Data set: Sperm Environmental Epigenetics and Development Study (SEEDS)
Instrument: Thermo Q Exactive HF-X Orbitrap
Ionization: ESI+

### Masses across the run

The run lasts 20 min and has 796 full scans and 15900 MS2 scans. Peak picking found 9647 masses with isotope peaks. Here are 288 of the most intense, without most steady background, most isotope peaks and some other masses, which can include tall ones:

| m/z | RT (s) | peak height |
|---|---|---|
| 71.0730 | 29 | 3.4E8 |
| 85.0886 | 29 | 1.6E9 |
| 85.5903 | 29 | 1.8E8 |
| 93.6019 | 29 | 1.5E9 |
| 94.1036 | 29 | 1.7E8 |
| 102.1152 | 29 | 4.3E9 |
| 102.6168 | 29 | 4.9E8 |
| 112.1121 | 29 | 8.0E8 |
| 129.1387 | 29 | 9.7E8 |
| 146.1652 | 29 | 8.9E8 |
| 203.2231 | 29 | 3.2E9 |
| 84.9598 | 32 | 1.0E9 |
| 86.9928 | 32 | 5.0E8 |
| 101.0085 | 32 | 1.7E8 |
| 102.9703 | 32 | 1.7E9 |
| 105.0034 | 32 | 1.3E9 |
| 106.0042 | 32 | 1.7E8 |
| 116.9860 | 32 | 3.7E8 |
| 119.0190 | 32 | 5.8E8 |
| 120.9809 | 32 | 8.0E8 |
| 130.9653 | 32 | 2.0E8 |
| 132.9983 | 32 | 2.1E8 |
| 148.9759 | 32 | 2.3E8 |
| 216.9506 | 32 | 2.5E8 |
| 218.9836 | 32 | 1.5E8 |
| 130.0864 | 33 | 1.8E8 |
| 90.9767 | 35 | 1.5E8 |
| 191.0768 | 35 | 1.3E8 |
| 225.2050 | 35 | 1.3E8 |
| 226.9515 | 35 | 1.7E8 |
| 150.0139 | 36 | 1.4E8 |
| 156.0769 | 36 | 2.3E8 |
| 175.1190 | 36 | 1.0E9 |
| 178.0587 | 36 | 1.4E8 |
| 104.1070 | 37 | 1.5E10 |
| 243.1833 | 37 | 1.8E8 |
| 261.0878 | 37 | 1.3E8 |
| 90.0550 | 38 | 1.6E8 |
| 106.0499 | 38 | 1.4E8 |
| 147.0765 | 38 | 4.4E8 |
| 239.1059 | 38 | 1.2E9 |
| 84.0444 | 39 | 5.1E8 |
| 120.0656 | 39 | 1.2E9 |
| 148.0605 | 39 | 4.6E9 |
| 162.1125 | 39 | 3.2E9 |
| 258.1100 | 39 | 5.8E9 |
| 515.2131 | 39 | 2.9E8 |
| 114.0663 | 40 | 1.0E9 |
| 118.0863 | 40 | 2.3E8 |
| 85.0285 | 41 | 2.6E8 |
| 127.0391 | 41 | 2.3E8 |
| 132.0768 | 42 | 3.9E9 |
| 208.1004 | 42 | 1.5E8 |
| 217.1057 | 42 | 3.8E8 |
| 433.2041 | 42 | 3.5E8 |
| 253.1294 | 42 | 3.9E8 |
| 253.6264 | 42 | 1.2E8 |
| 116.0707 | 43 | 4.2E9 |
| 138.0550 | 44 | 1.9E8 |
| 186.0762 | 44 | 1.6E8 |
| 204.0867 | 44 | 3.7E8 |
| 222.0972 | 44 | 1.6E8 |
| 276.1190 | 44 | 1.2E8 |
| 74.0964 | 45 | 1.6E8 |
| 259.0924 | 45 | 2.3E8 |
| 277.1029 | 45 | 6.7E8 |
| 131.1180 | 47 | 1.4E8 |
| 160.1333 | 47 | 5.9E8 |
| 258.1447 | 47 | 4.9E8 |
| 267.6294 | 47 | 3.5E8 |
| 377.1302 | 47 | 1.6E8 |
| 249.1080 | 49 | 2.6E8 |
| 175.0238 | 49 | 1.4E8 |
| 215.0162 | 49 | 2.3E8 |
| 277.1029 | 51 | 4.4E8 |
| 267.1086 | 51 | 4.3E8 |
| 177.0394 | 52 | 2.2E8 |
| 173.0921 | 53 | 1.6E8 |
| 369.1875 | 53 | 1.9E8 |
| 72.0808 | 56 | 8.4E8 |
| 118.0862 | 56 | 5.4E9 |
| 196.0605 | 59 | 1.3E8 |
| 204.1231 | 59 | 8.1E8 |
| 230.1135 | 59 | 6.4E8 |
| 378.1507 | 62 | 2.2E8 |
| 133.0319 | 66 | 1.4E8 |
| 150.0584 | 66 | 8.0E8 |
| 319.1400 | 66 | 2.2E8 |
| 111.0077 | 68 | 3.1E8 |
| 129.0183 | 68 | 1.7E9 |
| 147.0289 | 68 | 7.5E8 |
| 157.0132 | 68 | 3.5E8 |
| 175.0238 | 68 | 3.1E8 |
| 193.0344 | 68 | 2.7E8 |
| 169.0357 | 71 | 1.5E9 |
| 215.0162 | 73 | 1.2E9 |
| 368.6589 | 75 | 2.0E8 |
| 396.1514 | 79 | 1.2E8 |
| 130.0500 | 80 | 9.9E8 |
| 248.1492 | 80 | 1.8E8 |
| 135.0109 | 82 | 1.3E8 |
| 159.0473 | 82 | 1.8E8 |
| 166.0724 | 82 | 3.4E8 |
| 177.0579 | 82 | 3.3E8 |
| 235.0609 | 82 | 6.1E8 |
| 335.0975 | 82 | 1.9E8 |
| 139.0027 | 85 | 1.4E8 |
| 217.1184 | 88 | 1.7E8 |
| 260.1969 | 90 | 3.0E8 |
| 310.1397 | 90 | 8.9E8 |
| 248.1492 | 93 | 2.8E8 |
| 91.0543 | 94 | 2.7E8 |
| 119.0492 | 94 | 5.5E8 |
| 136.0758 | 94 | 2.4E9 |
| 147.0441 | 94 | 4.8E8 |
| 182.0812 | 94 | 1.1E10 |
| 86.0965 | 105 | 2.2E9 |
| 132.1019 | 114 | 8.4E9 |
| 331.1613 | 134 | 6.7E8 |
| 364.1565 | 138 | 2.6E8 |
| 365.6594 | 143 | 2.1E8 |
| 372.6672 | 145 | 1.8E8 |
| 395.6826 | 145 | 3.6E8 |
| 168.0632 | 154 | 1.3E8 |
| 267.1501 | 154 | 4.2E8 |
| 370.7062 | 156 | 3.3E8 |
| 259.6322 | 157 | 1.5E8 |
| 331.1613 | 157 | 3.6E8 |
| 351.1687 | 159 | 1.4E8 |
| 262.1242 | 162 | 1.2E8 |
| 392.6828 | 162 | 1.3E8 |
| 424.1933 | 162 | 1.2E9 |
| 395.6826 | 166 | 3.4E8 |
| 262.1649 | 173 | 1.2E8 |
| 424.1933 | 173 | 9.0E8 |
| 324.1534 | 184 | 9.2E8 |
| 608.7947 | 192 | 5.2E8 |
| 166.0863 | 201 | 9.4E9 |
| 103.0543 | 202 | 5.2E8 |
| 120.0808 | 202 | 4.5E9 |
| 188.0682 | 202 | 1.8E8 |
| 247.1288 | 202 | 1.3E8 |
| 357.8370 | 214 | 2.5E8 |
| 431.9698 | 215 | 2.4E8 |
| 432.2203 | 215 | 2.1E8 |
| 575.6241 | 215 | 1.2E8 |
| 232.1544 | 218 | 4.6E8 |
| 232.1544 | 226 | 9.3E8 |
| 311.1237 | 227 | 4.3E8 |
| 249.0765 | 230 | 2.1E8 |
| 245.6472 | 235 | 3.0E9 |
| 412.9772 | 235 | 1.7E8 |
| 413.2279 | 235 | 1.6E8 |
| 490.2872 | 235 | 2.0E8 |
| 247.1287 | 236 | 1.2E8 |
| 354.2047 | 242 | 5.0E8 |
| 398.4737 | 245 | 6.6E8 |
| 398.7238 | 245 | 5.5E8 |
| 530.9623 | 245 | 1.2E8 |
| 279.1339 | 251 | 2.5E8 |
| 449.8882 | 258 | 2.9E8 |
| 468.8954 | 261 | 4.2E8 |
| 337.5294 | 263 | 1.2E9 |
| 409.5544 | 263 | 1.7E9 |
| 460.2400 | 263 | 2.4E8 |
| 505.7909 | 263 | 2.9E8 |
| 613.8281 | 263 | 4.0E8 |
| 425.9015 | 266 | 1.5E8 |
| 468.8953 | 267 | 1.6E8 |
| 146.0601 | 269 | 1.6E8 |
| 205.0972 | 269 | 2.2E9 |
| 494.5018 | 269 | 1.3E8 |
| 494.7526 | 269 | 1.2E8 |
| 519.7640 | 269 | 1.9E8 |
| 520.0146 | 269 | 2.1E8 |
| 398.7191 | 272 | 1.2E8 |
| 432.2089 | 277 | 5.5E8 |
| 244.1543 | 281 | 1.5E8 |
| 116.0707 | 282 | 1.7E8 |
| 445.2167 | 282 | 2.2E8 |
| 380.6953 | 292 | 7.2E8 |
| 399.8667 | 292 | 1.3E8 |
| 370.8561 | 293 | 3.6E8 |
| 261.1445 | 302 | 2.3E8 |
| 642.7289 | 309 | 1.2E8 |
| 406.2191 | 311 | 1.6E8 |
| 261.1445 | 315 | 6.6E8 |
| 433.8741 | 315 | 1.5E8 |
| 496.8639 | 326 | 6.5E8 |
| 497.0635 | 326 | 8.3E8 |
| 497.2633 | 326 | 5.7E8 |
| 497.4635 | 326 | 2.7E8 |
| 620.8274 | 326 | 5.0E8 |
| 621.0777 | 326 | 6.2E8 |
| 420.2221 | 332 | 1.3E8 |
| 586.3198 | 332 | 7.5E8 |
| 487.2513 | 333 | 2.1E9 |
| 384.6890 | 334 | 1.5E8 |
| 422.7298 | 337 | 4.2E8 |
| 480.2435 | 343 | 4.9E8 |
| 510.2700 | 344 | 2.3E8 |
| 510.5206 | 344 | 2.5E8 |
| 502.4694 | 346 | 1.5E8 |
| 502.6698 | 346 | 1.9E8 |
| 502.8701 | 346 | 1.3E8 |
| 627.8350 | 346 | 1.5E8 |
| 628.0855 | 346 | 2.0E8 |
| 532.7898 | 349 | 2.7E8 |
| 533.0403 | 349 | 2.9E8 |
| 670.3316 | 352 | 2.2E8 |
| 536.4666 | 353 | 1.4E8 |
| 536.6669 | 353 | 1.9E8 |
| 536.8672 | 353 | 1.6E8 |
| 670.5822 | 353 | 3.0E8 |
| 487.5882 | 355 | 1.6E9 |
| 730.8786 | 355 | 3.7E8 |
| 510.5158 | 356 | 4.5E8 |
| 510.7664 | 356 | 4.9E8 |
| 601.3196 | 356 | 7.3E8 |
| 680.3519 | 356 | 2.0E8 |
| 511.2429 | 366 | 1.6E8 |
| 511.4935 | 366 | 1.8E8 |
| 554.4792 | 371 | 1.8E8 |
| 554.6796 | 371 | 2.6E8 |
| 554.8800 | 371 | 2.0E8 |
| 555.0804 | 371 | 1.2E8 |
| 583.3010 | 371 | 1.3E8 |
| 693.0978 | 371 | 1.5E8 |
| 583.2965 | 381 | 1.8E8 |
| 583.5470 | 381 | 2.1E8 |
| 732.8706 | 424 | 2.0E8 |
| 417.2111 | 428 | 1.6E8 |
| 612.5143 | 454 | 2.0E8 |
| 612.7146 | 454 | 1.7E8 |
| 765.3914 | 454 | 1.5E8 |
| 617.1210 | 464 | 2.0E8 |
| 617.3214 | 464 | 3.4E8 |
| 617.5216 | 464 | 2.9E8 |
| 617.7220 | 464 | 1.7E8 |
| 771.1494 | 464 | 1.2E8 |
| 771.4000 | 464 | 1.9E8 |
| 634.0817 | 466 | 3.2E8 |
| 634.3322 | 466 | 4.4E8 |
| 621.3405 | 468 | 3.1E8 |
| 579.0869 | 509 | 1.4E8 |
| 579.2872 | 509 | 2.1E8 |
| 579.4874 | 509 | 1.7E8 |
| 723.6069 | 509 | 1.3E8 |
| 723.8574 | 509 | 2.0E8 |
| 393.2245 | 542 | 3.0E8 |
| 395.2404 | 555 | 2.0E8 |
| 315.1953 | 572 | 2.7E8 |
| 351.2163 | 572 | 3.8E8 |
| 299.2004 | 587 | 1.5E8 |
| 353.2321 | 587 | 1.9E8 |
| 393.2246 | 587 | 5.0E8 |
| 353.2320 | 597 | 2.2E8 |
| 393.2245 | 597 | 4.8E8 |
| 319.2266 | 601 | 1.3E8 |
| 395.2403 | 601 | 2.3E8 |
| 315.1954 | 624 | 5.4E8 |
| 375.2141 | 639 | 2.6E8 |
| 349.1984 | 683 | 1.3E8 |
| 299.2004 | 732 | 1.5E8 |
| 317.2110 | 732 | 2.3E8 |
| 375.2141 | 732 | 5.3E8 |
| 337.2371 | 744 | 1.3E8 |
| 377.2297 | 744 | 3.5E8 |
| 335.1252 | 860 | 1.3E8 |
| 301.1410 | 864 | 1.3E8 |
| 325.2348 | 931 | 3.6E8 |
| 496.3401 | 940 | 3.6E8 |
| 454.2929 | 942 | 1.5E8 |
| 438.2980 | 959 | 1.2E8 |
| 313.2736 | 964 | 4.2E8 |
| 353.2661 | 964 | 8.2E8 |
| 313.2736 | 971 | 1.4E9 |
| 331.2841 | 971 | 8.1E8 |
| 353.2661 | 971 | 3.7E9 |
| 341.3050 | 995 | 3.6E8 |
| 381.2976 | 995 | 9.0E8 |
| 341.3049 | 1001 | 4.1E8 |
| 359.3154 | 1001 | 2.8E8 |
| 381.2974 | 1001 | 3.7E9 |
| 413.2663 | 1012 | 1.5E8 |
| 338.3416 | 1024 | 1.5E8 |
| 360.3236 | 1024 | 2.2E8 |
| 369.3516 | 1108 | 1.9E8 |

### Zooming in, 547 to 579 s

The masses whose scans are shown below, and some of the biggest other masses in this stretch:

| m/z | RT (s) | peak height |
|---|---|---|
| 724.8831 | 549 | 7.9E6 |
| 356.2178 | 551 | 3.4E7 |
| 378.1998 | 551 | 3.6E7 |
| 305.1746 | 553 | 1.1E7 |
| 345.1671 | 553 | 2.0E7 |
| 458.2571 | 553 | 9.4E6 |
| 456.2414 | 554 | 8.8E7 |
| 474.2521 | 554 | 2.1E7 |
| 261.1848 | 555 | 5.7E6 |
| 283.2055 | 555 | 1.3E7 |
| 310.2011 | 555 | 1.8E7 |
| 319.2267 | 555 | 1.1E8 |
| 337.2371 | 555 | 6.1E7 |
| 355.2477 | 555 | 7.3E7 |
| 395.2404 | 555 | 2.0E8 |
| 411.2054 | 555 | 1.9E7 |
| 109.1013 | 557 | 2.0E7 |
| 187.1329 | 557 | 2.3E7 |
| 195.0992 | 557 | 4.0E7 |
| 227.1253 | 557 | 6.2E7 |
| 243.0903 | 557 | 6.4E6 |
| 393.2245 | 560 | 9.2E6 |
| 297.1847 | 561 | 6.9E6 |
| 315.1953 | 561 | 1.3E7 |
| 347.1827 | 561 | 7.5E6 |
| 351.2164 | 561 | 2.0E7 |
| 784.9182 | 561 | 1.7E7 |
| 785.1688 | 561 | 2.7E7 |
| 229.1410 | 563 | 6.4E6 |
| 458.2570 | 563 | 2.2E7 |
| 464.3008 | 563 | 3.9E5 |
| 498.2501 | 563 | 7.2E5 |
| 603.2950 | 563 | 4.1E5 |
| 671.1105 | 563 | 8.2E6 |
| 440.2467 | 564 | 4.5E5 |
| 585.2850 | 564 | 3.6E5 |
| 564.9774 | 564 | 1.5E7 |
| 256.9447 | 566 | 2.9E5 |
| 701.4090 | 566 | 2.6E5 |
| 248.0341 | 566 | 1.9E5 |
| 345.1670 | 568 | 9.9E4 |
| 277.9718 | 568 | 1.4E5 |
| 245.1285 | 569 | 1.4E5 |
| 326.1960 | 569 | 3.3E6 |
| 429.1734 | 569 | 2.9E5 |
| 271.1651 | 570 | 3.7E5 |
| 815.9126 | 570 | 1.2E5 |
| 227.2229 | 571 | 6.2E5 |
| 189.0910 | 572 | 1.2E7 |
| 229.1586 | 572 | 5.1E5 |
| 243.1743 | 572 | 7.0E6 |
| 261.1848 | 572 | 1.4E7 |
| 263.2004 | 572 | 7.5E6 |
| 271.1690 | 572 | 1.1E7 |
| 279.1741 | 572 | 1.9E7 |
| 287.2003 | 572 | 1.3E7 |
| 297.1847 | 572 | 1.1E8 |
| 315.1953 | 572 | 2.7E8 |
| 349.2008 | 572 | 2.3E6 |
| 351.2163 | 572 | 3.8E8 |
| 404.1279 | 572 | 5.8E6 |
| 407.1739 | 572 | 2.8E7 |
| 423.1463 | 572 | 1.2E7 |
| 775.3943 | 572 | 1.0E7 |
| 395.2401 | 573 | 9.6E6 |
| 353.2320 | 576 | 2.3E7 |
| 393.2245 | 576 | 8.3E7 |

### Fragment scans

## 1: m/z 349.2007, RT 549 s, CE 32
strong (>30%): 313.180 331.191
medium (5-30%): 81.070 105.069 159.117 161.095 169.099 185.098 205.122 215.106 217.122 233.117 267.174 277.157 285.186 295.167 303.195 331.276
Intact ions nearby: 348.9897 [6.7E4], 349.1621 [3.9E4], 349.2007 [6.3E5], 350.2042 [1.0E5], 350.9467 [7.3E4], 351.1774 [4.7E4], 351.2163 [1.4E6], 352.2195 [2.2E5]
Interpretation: The ion is C20H29O5+.
Peak formulas, by exact mass: 81.070 = C6H9+; 159.117 = C12H15+ loss of C8H14O5; 205.122 = C13H17O2+ loss of C7H12O3; 215.106 = C14H15O2+ loss of C6H14O3; 217.122 = C14H17O2+ loss of C6H12O3; 233.117 = C14H17O3+ loss of C6H12O2; 267.174 = C19H23O+; 285.186 = C19H25O2+ loss of CH2O2 + H2O; 303.195 = C19H27O3+ loss of CH2O2; 313.180 = C20H25O3+ loss of 2 H2O; 331.191 = C20H27O4+ loss of H2O

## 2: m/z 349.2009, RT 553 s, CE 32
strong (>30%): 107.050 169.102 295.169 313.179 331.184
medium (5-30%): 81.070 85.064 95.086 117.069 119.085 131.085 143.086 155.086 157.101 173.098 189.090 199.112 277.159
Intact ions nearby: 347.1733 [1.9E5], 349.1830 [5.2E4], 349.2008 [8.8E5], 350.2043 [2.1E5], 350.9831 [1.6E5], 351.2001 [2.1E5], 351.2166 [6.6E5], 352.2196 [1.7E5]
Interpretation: C20H29O5+; most likely C20H28O5 as [M+H]+. No structure assigned.
Peak formulas, by exact mass: 81.070 = C6H9+; 85.064 = C5H9O+; 95.086 = C7H11+; 107.050 = C7H7O+; 117.069 = C9H9+; 119.085 = C9H11+; 131.085 = C10H11+; 143.086 = C11H11+; 155.086 = C12H11+ loss of C8H18O5; 157.101 = C12H13+ loss of C8H16O5; 169.102 = C13H13+ loss of C7H16O5; 199.112 = C14H15O+ loss of C6H14O4; 277.159 = C20H21O+; 295.169 = C20H23O2+ loss of 3 H2O; 313.179 = C20H25O3+ loss of 2 H2O

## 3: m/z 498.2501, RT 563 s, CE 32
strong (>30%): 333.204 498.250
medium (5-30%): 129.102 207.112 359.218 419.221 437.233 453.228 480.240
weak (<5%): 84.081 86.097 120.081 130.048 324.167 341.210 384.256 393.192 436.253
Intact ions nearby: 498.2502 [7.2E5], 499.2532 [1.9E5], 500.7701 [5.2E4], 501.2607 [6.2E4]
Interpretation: C23H41NNaO7S+; most likely C23H41NO7S as [M+Na]+. No structure assigned. Another ion of the same compound would help confirm this.
Peak formulas, by exact mass: 84.081 = C5H10N+; 86.097 = C5H12N+; 120.081 = C8H10N+; 130.048 = C3H9NNaO3+; 333.204 = C18H30NaO4+ loss of C5H11NO3S; 359.218 = C20H32NaO4+ loss of C3H9NO3S; 393.192 = C16H34NaO7S+ loss of C7H7N; 419.221 = C22H36NaO4S+ loss of CH5NO3; 437.233 = C22H38NaO5S+ loss of CH3NO2; 453.228 = C22H38NaO6S+ loss of CH3NO; 480.240 = C23H39NNaO6S+ loss of H2O; 498.250 = C23H41NNaO7S+ precursor

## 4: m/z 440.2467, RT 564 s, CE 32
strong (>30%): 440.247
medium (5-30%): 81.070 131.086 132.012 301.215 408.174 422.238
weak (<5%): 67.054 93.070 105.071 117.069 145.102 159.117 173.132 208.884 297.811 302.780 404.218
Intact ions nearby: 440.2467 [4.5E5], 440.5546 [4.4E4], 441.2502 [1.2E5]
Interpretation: The ion is C23H38NO5S+.
Peak formulas, by exact mass: 67.054 = C5H7+; 81.070 = C6H9+; 93.070 = C7H9+; 105.071 = C8H9+; 117.069 = C9H9+; 131.086 = C10H11+; 132.012 = C4H6NO2S+; 145.102 = C11H13+; 159.117 = C12H15+; 173.132 = C13H17+; 440.247 = C23H38NO5S+ precursor

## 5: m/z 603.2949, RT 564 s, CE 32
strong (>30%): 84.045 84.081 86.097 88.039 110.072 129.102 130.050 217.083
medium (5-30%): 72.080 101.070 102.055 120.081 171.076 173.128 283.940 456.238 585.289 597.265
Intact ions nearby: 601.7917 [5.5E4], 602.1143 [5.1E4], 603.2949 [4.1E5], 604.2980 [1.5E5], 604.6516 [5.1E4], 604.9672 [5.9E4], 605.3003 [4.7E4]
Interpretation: By mass alone: 173.128 C8H17N2O2+, 171.076 C7H11N2O3+, 130.050 C5H8NO3+, 129.102 C6H13N2O+, 120.081 C8H10N+, 110.072 C5H8N3+, 102.055 C4H8NO2+, 88.039 C3H6NO2+, 86.097 C5H12N+, 84.081 C5H10N+, 84.045 C4H6NO+, 72.080 C4H10N+. Commonly read as 120.081 (phenylalanine immonium), 110.072 (histidine immonium), 86.097 (leucine or isoleucine immonium), though other structures fit. Formula: undetermined. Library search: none.

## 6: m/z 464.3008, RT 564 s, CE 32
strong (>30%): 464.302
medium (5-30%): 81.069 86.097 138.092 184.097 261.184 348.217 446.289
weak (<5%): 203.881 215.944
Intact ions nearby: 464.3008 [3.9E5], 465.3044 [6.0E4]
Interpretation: Tentative composition C26H42NO6+.
Peak formulas, by exact mass: 81.069 = C6H9+; 86.097 = C5H12N+; 138.092 = C8H12NO+; 184.097 = C9H14NO3+; 348.217 = C20H30NO4+ loss of C6H12O2; 446.289 = C26H40NO5+ loss of H2O; 464.302 = C26H42NO6+ precursor

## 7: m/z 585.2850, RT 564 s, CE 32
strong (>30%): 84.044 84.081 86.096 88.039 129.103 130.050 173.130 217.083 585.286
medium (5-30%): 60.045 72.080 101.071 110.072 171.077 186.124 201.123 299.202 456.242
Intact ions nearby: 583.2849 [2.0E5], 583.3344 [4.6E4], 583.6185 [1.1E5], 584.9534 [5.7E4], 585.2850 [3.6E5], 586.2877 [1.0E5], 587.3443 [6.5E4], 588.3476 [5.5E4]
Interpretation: Neutral losses: C5H7NO3 to 456.242. By mass alone: 171.077 C7H11N2O3+, 130.050 C5H8NO3+, 129.103 C6H13N2O+, 101.071 C4H9N2O+, 88.039 C3H6NO2+, 86.096 C5H12N+, 84.081 C5H10N+, 84.044 C4H6NO+, 72.080 C4H10N+, 60.045 C2H6NO+. Commonly read as 86.096 (leucine or isoleucine immonium), 84.081 (lysine or pipecolate immonium), 84.044 (glutamate or glutamine fragment), though other structures fit. Formula: undetermined. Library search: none.

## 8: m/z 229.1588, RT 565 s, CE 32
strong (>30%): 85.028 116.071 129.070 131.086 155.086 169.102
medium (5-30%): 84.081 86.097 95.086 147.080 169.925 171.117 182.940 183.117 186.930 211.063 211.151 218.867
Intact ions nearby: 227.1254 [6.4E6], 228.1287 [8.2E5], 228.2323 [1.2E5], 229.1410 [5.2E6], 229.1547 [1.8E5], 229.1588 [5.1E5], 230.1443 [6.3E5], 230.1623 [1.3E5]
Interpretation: By mass alone: 171.117 C13H15+, 169.102 C13H13+, 155.086 C12H11+, 131.086 C10H11+, 129.070 C10H9+, 95.086 C7H11+. Formula: undetermined. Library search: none. The spectrum may be mixed.

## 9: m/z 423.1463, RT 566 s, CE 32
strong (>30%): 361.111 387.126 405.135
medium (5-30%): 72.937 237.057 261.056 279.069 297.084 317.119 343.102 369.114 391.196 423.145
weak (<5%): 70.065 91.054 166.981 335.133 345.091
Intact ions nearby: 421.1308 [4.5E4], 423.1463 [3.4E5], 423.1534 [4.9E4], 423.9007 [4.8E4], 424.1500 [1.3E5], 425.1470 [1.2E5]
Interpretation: Neutral losses: H2O to 405.135, 2 H2O to 387.126, 3 H2O to 369.114. Formula: undetermined. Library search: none.

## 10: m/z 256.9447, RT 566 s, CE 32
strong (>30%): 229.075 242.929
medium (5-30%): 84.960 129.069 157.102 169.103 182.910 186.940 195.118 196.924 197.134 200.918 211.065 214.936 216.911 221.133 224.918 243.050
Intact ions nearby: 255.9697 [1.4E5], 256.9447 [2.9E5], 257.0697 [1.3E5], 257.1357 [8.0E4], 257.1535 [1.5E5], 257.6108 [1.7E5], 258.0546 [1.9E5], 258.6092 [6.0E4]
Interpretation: Reads as inorganic or metal-containing ion. The spectrum may be mixed.

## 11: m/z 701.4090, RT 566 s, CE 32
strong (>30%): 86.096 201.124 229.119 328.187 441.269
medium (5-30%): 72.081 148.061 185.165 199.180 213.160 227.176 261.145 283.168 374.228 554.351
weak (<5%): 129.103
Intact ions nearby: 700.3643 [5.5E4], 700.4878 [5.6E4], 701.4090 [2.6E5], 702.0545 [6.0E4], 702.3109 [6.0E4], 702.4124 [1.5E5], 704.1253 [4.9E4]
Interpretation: C32H57N6O11+; most likely C32H56N6O11 as [M+H]+. No structure assigned. Class: Carboxylic acids and derivatives.
Peak formulas, by exact mass: 72.081 = C4H10N+; 86.096 = C5H12N+; 129.103 = C6H13N2O+; 148.061 = C5H10NO4+; 185.165 = C10H21N2O+; 199.180 = C11H23N2O+; 201.124 = C9H17N2O3+; 213.160 = C11H21N2O2+; 227.176 = C12H23N2O2+; 229.119 = C10H17N2O4+; 261.145 = C11H21N2O5+; 283.168 = C15H19N6+; 328.187 = C15H26N3O5+; 374.228 = C17H32N3O6+; 441.269 = C20H41O10+

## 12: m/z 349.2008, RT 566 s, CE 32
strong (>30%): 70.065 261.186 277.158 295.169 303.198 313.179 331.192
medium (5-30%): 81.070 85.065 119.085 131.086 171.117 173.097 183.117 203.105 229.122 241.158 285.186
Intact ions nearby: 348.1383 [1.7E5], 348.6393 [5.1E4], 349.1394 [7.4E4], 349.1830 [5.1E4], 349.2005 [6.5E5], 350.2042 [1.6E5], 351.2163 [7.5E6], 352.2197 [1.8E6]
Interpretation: Neutral losses: 2 H2O to 313.179, 3 H2O to 295.169. By mass alone: 171.117 C13H15+, 131.086 C10H11+, 119.085 C9H11+, 85.065 C5H9O+, 81.070 C6H9+, 70.065 C4H8N+. Commonly read as 70.065 (proline immonium), though other structures fit. Formula: undetermined. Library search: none.

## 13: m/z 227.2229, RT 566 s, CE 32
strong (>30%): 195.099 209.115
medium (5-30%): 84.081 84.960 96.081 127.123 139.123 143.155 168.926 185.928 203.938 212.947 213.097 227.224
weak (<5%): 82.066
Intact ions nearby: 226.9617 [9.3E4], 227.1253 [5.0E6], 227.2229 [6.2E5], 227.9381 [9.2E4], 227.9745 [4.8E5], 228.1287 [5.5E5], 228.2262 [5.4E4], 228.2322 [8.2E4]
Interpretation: Tentative composition C12H27N4+. The call may need more than this one scan. Some main peaks are unassigned, so the spectrum may be mixed. The spectrum may be mixed.

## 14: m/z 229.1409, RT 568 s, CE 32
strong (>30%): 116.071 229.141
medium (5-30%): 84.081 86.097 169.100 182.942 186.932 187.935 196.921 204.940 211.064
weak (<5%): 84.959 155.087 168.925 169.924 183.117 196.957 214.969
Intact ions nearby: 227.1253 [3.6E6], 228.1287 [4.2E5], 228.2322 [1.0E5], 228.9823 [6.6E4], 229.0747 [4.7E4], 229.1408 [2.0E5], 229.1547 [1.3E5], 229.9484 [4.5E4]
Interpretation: Reads as inorganic or metal-containing ion. This scan alone may not settle the call. The spectrum may be mixed.

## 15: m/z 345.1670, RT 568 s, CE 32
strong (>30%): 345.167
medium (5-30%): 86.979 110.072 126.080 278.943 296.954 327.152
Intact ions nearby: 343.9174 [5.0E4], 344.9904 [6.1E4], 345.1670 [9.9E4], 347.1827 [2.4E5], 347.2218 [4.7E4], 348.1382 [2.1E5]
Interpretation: The ion is C18H26NaO5+. This scan alone may not settle the call.

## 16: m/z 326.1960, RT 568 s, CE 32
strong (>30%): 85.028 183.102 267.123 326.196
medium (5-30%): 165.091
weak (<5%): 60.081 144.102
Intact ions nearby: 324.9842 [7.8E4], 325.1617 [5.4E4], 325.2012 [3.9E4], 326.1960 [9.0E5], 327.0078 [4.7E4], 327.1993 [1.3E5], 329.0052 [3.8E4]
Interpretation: CAR 10:3;O, C17H27NO5, [M+H]+; acylcarnitine by its class-specific fragments.
Peak formulas, by exact mass: 60.081 = C3H10N+; 85.028 = C4H5O2+; 144.102 = C7H14NO2+ loss of C10H14O3; 165.091 = C10H13O2+ loss of C7H15NO3; 183.102 = C10H15O3+ loss of C7H13NO2; 267.123 = C14H19O5+ loss of C3H9N; 326.196 = C17H28NO5+ precursor

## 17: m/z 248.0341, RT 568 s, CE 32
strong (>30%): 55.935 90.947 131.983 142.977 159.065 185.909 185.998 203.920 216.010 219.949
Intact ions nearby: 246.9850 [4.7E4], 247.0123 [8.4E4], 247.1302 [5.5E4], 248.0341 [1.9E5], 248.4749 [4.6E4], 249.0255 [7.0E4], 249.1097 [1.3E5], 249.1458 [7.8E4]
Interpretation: Reads as inorganic or metal-containing ion.

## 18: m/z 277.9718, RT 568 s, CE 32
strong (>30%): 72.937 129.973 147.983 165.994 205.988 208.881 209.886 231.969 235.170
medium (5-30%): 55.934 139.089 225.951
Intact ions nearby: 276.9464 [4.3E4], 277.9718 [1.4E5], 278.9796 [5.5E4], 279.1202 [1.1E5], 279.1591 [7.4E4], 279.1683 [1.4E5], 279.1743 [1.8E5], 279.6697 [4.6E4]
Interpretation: Reads as inorganic or metal-containing ion.

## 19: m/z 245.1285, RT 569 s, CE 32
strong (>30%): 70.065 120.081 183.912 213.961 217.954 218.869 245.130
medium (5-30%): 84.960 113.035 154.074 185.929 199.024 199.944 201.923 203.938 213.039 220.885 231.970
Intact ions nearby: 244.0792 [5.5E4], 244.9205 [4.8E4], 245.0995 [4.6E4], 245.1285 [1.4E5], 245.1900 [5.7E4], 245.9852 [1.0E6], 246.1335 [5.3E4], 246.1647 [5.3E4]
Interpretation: By mass alone: 120.081 C8H10N+, 113.035 C4H5N2O2+, 70.065 C4H8N+. Commonly read as 120.081 (phenylalanine immonium), 70.065 (proline immonium), though other structures fit. Formula: undetermined. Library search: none. The spectrum may be mixed.

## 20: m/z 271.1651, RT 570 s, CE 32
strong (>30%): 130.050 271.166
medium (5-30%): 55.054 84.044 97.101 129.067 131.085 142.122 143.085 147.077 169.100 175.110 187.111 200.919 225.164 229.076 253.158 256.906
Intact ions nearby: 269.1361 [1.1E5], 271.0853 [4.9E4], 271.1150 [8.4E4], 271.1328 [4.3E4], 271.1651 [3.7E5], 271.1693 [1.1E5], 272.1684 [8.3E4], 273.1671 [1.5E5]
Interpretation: The ion is C13H23N2O4+. Class: Carboxylic acids and derivatives.
Peak formulas, by exact mass: 55.054 = C4H7+; 84.044 = C4H6NO+ loss of C9H17NO3; 97.101 = C7H13+ loss of C6H10N2O4; 129.067 = C5H9N2O2+ loss of C8H14O2; 130.050 = C5H8NO3+ loss of C8H15NO; 131.085 = C10H11+; 142.122 = C8H16NO+ loss of C5H7NO3; 143.085 = C11H11+; 147.077 = C5H11N2O3+ loss of C8H12O; 271.166 = C13H23N2O4+ precursor

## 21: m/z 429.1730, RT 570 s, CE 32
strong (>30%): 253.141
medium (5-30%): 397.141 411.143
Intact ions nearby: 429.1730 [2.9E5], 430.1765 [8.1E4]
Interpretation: Neutral losses: C6H8O6 to 253.141. Candidate ion formulas, none certain: C18H30NaO10+, score 0.11. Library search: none.

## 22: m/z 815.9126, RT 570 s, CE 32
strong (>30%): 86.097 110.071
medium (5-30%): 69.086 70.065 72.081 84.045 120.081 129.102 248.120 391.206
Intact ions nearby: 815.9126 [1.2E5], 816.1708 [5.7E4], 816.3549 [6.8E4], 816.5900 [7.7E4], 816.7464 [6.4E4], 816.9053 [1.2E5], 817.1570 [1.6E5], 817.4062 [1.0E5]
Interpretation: By mass alone: 129.102 C6H13N2O+, 120.081 C8H10N+, 110.071 C5H8N3+, 86.097 C5H12N+, 84.045 C4H6NO+, 72.081 C4H10N+, 70.065 C4H8N+. Commonly read as 120.081 (phenylalanine immonium), 110.071 (histidine immonium), 86.097 (leucine or isoleucine immonium), though other structures fit. Formula: undetermined. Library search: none. The spectrum may be mixed.

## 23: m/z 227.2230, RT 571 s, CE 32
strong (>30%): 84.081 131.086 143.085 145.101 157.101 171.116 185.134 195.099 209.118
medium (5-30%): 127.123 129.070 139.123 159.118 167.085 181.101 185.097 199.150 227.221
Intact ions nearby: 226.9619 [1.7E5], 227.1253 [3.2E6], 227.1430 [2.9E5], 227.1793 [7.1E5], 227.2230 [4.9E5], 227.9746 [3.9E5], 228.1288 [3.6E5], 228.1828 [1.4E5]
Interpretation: Tentative composition C12H27N4+. The call may need more than this one scan. The spectrum may be mixed.

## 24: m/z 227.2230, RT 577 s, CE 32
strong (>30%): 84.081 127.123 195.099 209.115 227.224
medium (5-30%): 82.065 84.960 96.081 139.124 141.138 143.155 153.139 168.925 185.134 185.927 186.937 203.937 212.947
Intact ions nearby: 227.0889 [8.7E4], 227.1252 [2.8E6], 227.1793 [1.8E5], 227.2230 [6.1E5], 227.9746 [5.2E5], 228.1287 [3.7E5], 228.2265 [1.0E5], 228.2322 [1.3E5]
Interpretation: Tentative composition C12H27N4+. The spectrum may be mixed.

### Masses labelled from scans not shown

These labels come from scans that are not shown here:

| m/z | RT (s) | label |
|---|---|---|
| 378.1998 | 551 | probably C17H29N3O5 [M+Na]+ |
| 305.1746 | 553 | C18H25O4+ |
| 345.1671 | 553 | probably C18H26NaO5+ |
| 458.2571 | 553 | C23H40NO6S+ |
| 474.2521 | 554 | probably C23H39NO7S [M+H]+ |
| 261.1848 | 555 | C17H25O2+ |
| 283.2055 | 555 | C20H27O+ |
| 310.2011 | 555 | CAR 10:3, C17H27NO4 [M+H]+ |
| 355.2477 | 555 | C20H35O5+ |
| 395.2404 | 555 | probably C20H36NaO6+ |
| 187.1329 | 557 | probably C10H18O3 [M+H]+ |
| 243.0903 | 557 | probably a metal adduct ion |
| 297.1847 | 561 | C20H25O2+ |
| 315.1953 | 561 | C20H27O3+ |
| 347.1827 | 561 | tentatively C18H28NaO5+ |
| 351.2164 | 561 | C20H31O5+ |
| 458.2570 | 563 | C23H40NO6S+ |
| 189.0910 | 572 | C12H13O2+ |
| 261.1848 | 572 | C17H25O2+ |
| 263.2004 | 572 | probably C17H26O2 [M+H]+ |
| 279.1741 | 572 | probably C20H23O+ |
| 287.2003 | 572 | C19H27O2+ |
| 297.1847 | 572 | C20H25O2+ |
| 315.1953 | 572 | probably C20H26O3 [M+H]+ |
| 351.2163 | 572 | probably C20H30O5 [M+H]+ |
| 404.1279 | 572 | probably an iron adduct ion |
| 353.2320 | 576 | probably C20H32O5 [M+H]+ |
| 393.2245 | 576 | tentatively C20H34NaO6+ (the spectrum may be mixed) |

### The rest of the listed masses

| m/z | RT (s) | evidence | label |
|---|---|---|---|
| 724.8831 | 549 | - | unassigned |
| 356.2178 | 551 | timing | probably [M+H]+ of the molecule that gives 378.1998 (C17H29N3O5) |
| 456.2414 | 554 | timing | probably [M+H-H2O]+ of the molecule that gives 474.2521 (C23H39NO7S) |
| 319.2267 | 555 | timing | probably [M+H-2H2O]+ of the molecule that gives 355.2477 (C20H34O5) |
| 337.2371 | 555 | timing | probably [M+H-H2O]+ of the molecule that gives 355.2477 (C20H34O5) |
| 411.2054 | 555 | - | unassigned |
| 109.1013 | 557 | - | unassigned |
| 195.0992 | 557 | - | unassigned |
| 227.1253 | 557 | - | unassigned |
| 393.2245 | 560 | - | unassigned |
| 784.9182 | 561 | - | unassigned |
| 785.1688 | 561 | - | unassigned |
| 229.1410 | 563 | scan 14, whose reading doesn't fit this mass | unassigned |
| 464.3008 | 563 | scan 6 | tentatively C26H42NO6+ |
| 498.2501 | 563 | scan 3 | probably C23H41NO7S [M+Na]+ |
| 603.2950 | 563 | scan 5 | unassigned |
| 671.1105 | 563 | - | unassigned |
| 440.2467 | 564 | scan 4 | C23H38NO5S+ |
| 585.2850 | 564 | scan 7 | unassigned |
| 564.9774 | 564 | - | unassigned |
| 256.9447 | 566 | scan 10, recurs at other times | probably an inorganic or metal-containing ion (perhaps background, or a peak's tail) |
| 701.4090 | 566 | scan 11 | probably C32H56N6O11 [M+H]+ |
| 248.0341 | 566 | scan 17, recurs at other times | probably an inorganic or metal-containing ion (perhaps background, or a peak's tail) |
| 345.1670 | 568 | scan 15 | probably C18H26NaO5+ |
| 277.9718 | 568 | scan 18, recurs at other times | probably an inorganic or metal-containing ion (perhaps background, or a peak's tail) |
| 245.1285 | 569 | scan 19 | unassigned |
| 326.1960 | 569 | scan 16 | CAR 10:3;O, C17H27NO5 [M+H]+ |
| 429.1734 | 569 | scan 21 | unassigned |
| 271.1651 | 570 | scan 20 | C13H23N2O4+ |
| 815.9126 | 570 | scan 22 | unassigned |
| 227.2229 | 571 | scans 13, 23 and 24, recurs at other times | tentatively C12H27N4+ (the spectrum may be mixed) (perhaps background, or a peak's tail) |
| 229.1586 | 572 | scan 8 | unassigned |
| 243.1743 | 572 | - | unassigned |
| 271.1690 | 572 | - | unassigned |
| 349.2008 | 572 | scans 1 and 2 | probably C20H28O5 [M+H]+ |
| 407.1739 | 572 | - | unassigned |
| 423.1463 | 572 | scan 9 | unassigned |
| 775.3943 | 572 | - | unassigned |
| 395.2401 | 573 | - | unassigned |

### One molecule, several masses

- At 551 s, 2 masses probably come from one molecule, C17H29N3O5: 378.1998 [M+Na]+ and 356.2178 [M+H]+.
- At 554 s, 2 masses probably come from one molecule, C23H39NO7S: 474.2521 [M+H]+ and 456.2414 [M+H-H2O]+.
- At 555 s, 3 masses probably come from one molecule, C20H34O5: 355.2477 [M+H]+, 337.2371 [M+H-H2O]+ and 319.2267 [M+H-2H2O]+.